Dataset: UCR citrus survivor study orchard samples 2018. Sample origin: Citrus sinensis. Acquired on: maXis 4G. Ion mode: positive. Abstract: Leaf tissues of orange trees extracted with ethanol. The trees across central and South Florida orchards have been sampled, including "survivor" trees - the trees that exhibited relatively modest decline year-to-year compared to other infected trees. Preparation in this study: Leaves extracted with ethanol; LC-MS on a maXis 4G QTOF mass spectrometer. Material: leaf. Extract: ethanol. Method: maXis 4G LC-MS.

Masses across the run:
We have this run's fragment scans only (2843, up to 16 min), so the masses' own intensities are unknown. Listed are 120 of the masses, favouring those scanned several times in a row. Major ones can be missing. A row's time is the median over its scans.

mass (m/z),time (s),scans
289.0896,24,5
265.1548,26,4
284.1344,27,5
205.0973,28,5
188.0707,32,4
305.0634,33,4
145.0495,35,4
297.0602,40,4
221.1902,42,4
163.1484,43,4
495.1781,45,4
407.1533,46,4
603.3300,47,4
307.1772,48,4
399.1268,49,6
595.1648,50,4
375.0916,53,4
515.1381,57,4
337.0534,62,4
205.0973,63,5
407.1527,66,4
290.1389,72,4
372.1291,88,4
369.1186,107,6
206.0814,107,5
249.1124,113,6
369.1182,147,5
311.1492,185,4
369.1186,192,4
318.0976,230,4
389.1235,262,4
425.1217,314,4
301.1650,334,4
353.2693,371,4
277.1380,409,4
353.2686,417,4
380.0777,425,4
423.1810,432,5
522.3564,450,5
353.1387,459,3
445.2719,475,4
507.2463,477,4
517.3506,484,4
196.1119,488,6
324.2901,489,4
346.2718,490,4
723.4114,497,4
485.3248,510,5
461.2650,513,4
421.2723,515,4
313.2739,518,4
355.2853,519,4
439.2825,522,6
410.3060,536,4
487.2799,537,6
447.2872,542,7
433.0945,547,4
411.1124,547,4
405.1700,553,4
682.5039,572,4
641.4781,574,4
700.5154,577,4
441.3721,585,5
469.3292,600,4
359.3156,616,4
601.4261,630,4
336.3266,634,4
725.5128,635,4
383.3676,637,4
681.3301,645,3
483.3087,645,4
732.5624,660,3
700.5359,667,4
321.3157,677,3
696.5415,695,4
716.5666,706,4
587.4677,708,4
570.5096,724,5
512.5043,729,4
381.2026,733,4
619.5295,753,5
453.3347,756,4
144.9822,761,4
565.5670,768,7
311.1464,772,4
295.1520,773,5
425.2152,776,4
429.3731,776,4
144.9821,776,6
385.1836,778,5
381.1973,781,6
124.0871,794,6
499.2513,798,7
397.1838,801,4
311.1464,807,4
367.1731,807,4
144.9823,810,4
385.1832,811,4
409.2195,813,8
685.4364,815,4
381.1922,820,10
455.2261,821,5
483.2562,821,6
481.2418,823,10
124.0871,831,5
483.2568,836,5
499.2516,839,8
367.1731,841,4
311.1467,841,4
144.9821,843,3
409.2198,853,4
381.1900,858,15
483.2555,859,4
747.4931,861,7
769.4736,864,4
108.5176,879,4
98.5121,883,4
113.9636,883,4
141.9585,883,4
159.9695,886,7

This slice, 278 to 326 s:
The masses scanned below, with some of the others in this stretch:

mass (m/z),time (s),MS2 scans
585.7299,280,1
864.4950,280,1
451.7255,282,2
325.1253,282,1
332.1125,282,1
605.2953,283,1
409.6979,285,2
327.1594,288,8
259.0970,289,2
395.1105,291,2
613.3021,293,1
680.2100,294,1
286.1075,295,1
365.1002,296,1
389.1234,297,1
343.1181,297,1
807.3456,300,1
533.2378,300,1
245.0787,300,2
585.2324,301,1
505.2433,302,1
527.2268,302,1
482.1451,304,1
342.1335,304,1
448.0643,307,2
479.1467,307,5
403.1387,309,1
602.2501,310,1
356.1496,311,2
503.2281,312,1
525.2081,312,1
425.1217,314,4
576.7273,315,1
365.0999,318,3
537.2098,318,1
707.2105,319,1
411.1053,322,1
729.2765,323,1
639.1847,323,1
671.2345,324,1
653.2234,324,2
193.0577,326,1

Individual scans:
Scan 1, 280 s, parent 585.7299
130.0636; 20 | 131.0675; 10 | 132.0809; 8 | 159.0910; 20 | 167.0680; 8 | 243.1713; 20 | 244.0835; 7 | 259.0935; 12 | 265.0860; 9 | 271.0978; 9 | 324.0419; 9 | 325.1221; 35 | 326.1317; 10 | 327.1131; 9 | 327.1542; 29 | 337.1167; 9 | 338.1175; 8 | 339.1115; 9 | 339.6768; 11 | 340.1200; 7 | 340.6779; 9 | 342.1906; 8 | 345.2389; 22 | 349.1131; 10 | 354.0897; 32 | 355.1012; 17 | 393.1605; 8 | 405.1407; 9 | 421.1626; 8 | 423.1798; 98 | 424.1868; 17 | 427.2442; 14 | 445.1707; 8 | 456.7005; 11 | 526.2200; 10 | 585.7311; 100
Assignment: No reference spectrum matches. No formula scored well. Small ions: 159.0910 C10H11N2+, 132.0809 C9H10N+. Possible markers: 159.0910 (tryptophan immonium).

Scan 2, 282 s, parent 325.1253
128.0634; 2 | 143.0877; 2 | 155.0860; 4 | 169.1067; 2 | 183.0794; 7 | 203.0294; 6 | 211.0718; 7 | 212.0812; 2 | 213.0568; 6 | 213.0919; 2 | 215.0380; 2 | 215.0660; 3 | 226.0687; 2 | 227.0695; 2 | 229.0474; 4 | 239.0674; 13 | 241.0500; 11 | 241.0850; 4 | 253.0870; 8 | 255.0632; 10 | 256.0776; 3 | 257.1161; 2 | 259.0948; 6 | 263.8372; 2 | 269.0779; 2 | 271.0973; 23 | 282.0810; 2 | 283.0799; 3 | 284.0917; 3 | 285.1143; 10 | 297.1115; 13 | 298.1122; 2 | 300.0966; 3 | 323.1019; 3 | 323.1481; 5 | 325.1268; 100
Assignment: Reads as metal adduct ion. Estimated probability 0.62.

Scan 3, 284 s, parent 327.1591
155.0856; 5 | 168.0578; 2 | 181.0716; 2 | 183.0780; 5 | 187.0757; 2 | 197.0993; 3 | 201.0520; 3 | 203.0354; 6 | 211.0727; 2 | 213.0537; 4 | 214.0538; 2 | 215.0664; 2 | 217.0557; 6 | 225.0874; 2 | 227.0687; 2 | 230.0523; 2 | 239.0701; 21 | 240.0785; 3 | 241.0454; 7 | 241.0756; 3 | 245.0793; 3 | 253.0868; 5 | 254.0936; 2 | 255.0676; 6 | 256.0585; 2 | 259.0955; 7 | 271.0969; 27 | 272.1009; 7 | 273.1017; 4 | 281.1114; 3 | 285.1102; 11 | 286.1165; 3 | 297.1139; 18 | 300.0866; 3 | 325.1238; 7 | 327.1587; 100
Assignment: Ion formula probably C20H23O4+. This scan alone may not settle the call.

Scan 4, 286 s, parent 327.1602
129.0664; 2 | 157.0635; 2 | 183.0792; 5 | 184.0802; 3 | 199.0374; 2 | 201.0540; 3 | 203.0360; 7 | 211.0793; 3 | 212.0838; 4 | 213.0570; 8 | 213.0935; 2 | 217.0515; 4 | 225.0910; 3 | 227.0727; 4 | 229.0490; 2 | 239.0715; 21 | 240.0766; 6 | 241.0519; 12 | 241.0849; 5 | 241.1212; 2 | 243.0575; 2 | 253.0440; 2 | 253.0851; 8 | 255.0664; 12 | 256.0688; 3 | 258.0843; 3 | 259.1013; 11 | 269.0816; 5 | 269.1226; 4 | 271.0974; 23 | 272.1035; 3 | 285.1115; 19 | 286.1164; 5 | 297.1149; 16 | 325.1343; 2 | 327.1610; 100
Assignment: Ion formula probably C20H23O4+. This scan alone may not settle the call.

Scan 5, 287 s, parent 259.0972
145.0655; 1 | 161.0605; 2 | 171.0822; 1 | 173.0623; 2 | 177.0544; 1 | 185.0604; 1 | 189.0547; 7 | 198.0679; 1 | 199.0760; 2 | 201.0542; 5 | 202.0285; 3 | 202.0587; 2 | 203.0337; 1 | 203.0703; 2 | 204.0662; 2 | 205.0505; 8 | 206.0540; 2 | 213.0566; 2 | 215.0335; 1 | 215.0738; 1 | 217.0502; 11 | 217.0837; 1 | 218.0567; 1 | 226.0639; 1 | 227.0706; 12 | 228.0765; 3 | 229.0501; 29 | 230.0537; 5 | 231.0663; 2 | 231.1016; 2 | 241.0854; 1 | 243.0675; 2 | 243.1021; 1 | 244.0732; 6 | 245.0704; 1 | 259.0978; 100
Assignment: Composition C15H15O4+; not identified further. Estimated probability 1.00.
Peak assignments: 161.0605 = C10H9O2+ (C5H6O2 lost); 189.0547 = C11H9O3+ (C4H6O lost); 199.0760 = C13H11O2+ (C2H4O2 lost); 201.0542 = C12H9O3+ (C3H6O lost); 203.0703 = C12H11O3+ (C3H4O lost); 205.0505 = C11H9O4+ (C4H6 lost); 217.0502 = C12H9O4+ (C3H6 lost); 227.0706 = C14H11O3+ (CH4O lost); 229.0501 = C13H9O4+ (C2H6 lost); 231.0663 = C13H11O4+ (C2H4 lost); 231.1016 = C14H15O3+ (CO lost); 244.0732 = C14H12O4+•; 259.0978 = precursor

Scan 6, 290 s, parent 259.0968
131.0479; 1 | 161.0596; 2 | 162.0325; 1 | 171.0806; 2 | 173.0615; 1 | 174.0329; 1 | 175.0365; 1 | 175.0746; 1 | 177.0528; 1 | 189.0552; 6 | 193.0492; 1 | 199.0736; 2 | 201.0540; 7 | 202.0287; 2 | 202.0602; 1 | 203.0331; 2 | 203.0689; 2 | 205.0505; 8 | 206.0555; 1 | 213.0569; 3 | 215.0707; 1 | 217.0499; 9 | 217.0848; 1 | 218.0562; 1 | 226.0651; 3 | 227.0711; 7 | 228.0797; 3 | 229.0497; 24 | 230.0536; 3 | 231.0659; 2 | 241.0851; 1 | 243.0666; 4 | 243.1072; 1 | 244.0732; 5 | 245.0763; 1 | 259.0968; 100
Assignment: Composition C15H15O4+; not identified further. Estimated probability 1.00.
Peak assignments: 161.0596 = C10H9O2+ (C5H6O2 lost); 171.0806 = C12H11O+ (C3H4O3 lost); 189.0552 = C11H9O3+ (C4H6O lost); 201.0540 = C12H9O3+ (C3H6O lost); 203.0331 = C11H7O4+ (C4H8 lost); 205.0505 = C11H9O4+ (C4H6 lost); 217.0499 = C12H9O4+ (C3H6 lost); 227.0711 = C14H11O3+ (CH4O lost); 229.0497 = C13H9O4+ (C2H6 lost); 231.0659 = C13H11O4+ (C2H4 lost); 244.0732 = C14H12O4+•; 259.0968 = precursor

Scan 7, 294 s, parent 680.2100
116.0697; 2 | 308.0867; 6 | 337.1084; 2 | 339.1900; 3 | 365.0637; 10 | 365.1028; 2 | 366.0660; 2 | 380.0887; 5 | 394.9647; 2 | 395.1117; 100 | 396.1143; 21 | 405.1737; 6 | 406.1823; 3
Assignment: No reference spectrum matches. Ranked ion formulas (unconfirmed): C33H34N3O13+ 0.09.

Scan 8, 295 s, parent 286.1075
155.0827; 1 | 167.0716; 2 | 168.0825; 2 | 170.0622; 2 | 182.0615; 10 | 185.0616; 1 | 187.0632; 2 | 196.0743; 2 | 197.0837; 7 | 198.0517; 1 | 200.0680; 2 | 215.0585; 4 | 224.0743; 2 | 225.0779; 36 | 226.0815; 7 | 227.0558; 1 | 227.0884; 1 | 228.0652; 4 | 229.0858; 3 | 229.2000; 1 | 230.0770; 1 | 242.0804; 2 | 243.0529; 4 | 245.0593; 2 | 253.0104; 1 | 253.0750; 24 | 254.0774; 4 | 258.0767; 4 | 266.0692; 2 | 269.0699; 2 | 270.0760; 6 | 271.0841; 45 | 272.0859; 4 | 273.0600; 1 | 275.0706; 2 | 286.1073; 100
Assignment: Likely formula C16H15NO4 ([M+H]+, ion C16H16NO4+). Estimated probability 0.99.
Possible structures for C16H15NO4 [M+H]+ (probability): Arborinine, COc1cc2c(c(O)c1OC)c(=O)c1ccccc1n2C 12%; 2-hydroxy-1,3-dimethoxy-10-methylacridin-9-one, COc1cc2c(c(OC)c1O)c(=O)c1ccccc1n2C 3%; something else 85%
Peak assignments: 197.0837 = C13H11NO+•; 215.0585 = C12H9NO3+•; 225.0779 = C14H11NO2+•; 228.0652 = C13H10NO3+ (C3H6O lost); 229.0858 = C14H13O3+ (C2H3NO lost); 242.0804 = C14H12NO3+ (C2H4O lost); 258.0767 = C14H12NO4+ (C2H4 lost); 270.0760 = C15H12NO4+ (CH4 lost); 271.0841 = C15H13NO4+•; 286.1073 = precursor

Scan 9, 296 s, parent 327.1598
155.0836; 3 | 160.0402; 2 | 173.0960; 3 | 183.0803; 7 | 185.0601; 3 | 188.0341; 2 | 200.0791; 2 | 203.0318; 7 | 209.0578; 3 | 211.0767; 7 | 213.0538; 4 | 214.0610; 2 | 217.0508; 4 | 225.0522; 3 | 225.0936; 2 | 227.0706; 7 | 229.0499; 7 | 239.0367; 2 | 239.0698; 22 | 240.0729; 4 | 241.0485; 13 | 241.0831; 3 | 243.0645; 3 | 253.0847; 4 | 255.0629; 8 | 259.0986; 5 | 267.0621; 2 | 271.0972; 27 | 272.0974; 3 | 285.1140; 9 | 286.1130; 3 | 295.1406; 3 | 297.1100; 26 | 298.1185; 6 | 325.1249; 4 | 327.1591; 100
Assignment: Likely formula C20H22O4 ([M+H]+, ion C20H23O4+). Estimated probability 0.97.
Possible structures for C20H22O4 [M+H]+ (probability): Dentatin, C=CC(C)(C)c1c2c(c(OC)c3ccc(=O)oc13)C=CC(C)(C)O2 29%; C=CC(C)(C)c1c(OC)c2c(c3ccc(=O)oc13)OC(C)(C)C=C2 17%; something else 54%
Peak assignments: 173.0960 = C12H13O+; 183.0803 = C13H11O+; 185.0601 = C12H9O2+; 213.0538 = C13H9O3+; 227.0706 = C14H11O3+; 229.0499 = C13H9O4+ (C7H14 lost); 239.0698 = C15H11O3+ (C5H12O lost); 241.0485 = C14H9O4+ (C6H14 lost); 243.0645 = C14H11O4+ (C6H12 lost); 253.0847 = C16H13O3+ (C4H10O lost); 271.0972 = C16H15O4+ (C4H8 lost); 298.1185 = C18H18O4+•; 327.1591 = precursor

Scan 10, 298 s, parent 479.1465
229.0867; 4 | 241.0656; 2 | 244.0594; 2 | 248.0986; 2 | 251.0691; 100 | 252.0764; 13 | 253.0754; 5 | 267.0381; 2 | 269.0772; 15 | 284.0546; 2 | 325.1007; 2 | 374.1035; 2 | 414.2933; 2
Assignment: Composition C28H24NaO6+; not identified further. Estimated probability 0.92.
Peak assignments: 229.0867 = C14H13O3+; 252.0764 = C14H13NaO3+•; 269.0772 = C14H14NaO4+

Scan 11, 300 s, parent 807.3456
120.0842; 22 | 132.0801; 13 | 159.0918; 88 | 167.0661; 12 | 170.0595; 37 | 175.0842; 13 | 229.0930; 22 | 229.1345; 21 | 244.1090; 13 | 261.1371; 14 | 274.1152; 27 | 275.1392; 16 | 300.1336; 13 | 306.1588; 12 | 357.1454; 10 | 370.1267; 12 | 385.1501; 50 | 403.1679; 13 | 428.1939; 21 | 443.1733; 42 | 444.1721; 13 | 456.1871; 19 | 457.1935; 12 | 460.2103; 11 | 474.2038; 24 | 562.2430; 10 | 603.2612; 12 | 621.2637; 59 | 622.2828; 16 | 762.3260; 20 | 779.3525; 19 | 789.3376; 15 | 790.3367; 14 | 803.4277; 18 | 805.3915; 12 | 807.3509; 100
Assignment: Ion formula probably C42H47N8O9+. This scan alone may not settle the call. Estimated probability 0.80.
Peak assignments: 132.0801 = C9H10N+; 159.0918 = C10H11N2+; 167.0661 = C4H11N2O5+; 170.0595 = C11H8NO+; 229.0930 = C8H13N4O4+; 229.1345 = C14H17N2O+; 244.1090 = C13H14N3O2+; 261.1371 = C15H19NO3+•; 274.1152 = C9H16N5O5+; 275.1392 = C15H19N2O3+; 300.1336 = C16H18N3O3+; 428.1939 = C21H26N5O5+; 456.1871 = C22H26N5O6+; 762.3260 = C41H44N7O8+ (CH3NO lost); 779.3525 = C41H47N8O8+ (CO lost); 789.3376 = C42H45N8O8+ (H2O lost); 807.3509 = precursor

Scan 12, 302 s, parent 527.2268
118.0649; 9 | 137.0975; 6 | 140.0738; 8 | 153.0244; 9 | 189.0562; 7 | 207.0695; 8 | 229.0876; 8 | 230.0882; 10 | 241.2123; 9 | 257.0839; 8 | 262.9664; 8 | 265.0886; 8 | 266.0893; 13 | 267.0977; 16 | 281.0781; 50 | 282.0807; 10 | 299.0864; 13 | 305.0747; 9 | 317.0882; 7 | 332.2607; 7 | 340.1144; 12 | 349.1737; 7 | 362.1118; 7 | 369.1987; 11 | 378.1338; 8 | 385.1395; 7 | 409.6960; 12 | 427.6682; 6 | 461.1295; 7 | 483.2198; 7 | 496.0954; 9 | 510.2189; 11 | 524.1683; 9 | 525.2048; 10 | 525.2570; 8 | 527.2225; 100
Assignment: Ion formula probably C27H36NaO9+. This scan alone may not settle the call.

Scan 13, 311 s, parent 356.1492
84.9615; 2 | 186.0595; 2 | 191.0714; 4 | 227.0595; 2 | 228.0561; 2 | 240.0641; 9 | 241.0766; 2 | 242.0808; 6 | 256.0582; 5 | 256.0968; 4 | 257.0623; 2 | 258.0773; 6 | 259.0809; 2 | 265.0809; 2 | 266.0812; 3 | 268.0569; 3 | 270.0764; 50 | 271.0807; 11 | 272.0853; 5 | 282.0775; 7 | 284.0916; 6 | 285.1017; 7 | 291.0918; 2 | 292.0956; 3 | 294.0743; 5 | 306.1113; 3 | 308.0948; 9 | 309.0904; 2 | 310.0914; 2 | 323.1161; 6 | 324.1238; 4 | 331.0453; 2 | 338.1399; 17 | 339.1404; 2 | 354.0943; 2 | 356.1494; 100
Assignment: Tentatively Marshmine, C=C(C)C(O)Cc1c(OC)cc(O)c2c(=O)c3cccc(O)c3n(C)c12 or a related isomer (C20H21NO5, [M+H]+). Estimated probability 0.51. Likely class: Quinolines and derivatives.
Possible structures for C20H21NO5 [M+H]+ (probability): Marshmine, C=C(C)C(O)Cc1c(OC)cc(O)c2c(=O)c3cccc(O)c3n(C)c12 34%; COc1cc2c(c3c(=O)c4cccc(O)c4n(C)c13)OC(C)(C)C(O)C2 (in silico) 3%; something else 63%
Peak assignments: 242.0808 = C14H12NO3+; 256.0968 = C15H14NO3+; 258.0773 = C14H12NO4+ (C6H10O lost); 266.0812 = C16H12NO3+ (C4H10O2 lost); 270.0764 = C15H12NO4+ (C5H10O lost); 282.0775 = C16H12NO4+ (C4H10O lost); 284.0916 = C16H14NO4+ (C4H8O lost); 292.0956 = C18H14NO3+; 306.1113 = C19H16NO3+; 323.1161 = C19H17NO4+•; 324.1238 = C19H18NO4+ (CH4O lost); 338.1399 = C20H20NO4+ (H2O lost); 356.1494 = precursor

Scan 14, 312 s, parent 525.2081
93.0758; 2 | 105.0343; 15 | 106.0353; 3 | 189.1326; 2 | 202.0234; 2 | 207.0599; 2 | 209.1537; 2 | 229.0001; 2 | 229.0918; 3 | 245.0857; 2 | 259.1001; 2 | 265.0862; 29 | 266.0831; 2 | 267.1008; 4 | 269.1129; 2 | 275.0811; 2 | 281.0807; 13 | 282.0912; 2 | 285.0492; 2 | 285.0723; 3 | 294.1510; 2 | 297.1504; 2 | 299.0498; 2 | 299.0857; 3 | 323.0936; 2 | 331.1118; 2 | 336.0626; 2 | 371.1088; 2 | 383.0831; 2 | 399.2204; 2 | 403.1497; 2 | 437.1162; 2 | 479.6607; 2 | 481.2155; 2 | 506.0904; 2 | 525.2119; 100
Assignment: Likely formula C27H34O9 ([M+Na]+, ion C27H34NaO9+). Another ion of the same compound would help confirm this. Estimated probability 0.76.
Peak assignments: 105.0343 = C7H5O+; 209.1537 = C13H21O2+; 229.0918 = C7H17O8+; 245.0857 = C7H17O9+; 265.0862 = C17H13O3+; 267.1008 = C17H15O3+; 281.0807 = C17H13O4+; 285.0723 = C14H14NaO5+; 371.1088 = C18H20NaO7+; 403.1497 = C23H24NaO5+; 525.2119 = precursor

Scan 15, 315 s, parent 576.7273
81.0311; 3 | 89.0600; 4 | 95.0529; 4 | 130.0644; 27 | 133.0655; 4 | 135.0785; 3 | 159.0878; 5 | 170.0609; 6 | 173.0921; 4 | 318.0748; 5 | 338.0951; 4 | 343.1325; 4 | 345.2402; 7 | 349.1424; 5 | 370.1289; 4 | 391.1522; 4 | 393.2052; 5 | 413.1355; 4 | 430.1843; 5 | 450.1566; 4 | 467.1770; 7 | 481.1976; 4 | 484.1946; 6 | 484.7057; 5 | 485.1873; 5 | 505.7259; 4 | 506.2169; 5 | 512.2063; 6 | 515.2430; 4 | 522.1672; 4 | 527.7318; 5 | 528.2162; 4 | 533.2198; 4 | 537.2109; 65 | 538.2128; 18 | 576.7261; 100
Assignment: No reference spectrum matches. No formula scored well. Small ions: 173.0921 C7H13N2O3+, 130.0644 C9H8N+, 89.0600 C4H9O2+. Possible markers: 130.0644 (indole methylene).

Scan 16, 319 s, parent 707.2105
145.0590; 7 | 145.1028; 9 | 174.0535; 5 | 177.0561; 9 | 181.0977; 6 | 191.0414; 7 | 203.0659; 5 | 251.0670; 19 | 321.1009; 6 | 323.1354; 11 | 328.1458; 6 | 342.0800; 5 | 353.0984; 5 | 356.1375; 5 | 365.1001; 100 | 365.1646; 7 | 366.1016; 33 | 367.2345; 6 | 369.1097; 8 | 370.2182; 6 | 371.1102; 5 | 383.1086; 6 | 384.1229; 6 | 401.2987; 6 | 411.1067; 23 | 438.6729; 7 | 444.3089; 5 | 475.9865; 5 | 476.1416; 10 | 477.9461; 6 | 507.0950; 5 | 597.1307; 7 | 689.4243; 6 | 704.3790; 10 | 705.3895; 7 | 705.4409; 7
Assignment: Tentatively 6-Demethoxytangeretin, COc1ccc(-c2cc(=O)c3c(OC)cc(OC)c(OC)c3o2)cc1 or a related isomer (C19H18O6, [2M+Na]+). Another ion of the same compound would help confirm this. Estimated probability 0.58.
Peak assignments: 251.0670 = C14H12NaO3+; 353.0984 = C18H18NaO6+; 365.1001 = C19H18NaO6+; 369.1097 = C22H18NaO4+; 371.1102 = C18H20NaO7+; 383.1086 = C19H20NaO7+

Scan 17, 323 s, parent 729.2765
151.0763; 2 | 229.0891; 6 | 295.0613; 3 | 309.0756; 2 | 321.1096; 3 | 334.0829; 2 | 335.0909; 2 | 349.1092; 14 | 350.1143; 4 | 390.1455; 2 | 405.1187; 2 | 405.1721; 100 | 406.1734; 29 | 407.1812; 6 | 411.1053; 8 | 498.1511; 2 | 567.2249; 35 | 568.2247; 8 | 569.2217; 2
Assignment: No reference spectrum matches. No formula scored well. Mass differences fit C6H10O5 to 567.2249, C12H20O10 to 405.1721.

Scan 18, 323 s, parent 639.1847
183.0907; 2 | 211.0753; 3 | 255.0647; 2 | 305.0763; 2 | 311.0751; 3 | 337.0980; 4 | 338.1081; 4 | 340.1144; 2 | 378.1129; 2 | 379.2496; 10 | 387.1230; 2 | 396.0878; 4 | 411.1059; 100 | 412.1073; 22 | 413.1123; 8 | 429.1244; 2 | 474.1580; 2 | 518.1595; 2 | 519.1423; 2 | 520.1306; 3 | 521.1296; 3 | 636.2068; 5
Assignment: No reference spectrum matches. Ranked ion formulas (unconfirmed): C28H35N2O13S+ 0.11.

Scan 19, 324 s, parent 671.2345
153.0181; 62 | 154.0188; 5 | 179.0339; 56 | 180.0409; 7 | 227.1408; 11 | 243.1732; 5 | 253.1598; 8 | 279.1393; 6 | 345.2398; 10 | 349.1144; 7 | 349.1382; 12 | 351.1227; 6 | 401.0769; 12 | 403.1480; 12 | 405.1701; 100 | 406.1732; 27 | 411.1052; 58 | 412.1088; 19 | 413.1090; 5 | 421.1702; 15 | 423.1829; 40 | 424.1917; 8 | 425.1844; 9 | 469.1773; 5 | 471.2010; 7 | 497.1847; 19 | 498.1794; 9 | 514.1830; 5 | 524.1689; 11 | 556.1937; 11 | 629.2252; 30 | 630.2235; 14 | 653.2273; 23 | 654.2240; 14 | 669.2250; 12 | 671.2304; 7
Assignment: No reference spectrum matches. Ranked ion formulas (unconfirmed): C35H35N4O10+ 0.10. Mass differences fit C2H2O to 629.2252.

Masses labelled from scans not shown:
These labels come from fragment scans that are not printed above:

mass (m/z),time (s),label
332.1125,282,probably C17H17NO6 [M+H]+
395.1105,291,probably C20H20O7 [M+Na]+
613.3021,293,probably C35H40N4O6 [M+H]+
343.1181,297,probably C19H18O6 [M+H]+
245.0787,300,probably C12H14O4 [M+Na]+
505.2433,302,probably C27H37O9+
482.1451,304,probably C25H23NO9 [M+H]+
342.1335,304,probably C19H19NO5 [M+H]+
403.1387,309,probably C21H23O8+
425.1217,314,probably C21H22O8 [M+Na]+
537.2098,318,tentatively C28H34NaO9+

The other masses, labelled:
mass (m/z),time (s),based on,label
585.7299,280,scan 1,unknown
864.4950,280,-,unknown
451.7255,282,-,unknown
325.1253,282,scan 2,probably a metal adduct ion
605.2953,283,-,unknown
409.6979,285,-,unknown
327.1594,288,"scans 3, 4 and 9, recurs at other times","probably C20H22O4 [M+H]+ (perhaps background, or a peak's tail)"
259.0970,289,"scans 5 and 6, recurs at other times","C15H15O4+ (perhaps background, or a peak's tail)"
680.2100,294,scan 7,unknown
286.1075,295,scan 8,probably C16H15NO4 [M+H]+
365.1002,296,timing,probably [M+Na]+ of the molecule that gives 343.1181 (C19H18O6)
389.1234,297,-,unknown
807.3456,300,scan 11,tentatively C42H47N8O9+
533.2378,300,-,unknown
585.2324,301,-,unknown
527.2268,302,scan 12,tentatively C27H36NaO9+
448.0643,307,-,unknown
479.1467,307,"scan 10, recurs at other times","C28H24NaO6+ (perhaps background, or a peak's tail)"
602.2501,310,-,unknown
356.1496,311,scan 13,"tentatively Marshmine or an isomer, C20H21NO5 [M+H]+"
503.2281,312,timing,probably [M+H]+ of the molecule that gives 525.2081 (C27H34O9)
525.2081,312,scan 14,probably C27H34O9 [M+Na]+
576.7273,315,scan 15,unknown
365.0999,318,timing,probably [M+Na]+ of the molecule that gives 707.2105 (tentatively 6-Demethoxytangeretin or an isomer)
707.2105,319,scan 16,"tentatively 6-Demethoxytangeretin or an isomer, C19H18O6 [2M+Na]+"
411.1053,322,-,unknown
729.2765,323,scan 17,unknown
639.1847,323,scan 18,unknown
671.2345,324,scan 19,unknown
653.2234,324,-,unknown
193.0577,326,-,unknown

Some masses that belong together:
- At 297 s, 2 masses probably come from one molecule, C19H18O6: 343.1181 [M+H]+ and 365.1002 [M+Na]+.
- At 312 s, 2 masses probably come from one molecule, C27H34O9: 525.2081 [M+Na]+ and 503.2281 [M+H]+.
- At 319 s, 2 masses probably come from one molecule, tentatively 6-Demethoxytangeretin or an isomer (C19H18O6): 707.2105 [2M+Na]+ and 365.0999 [M+Na]+.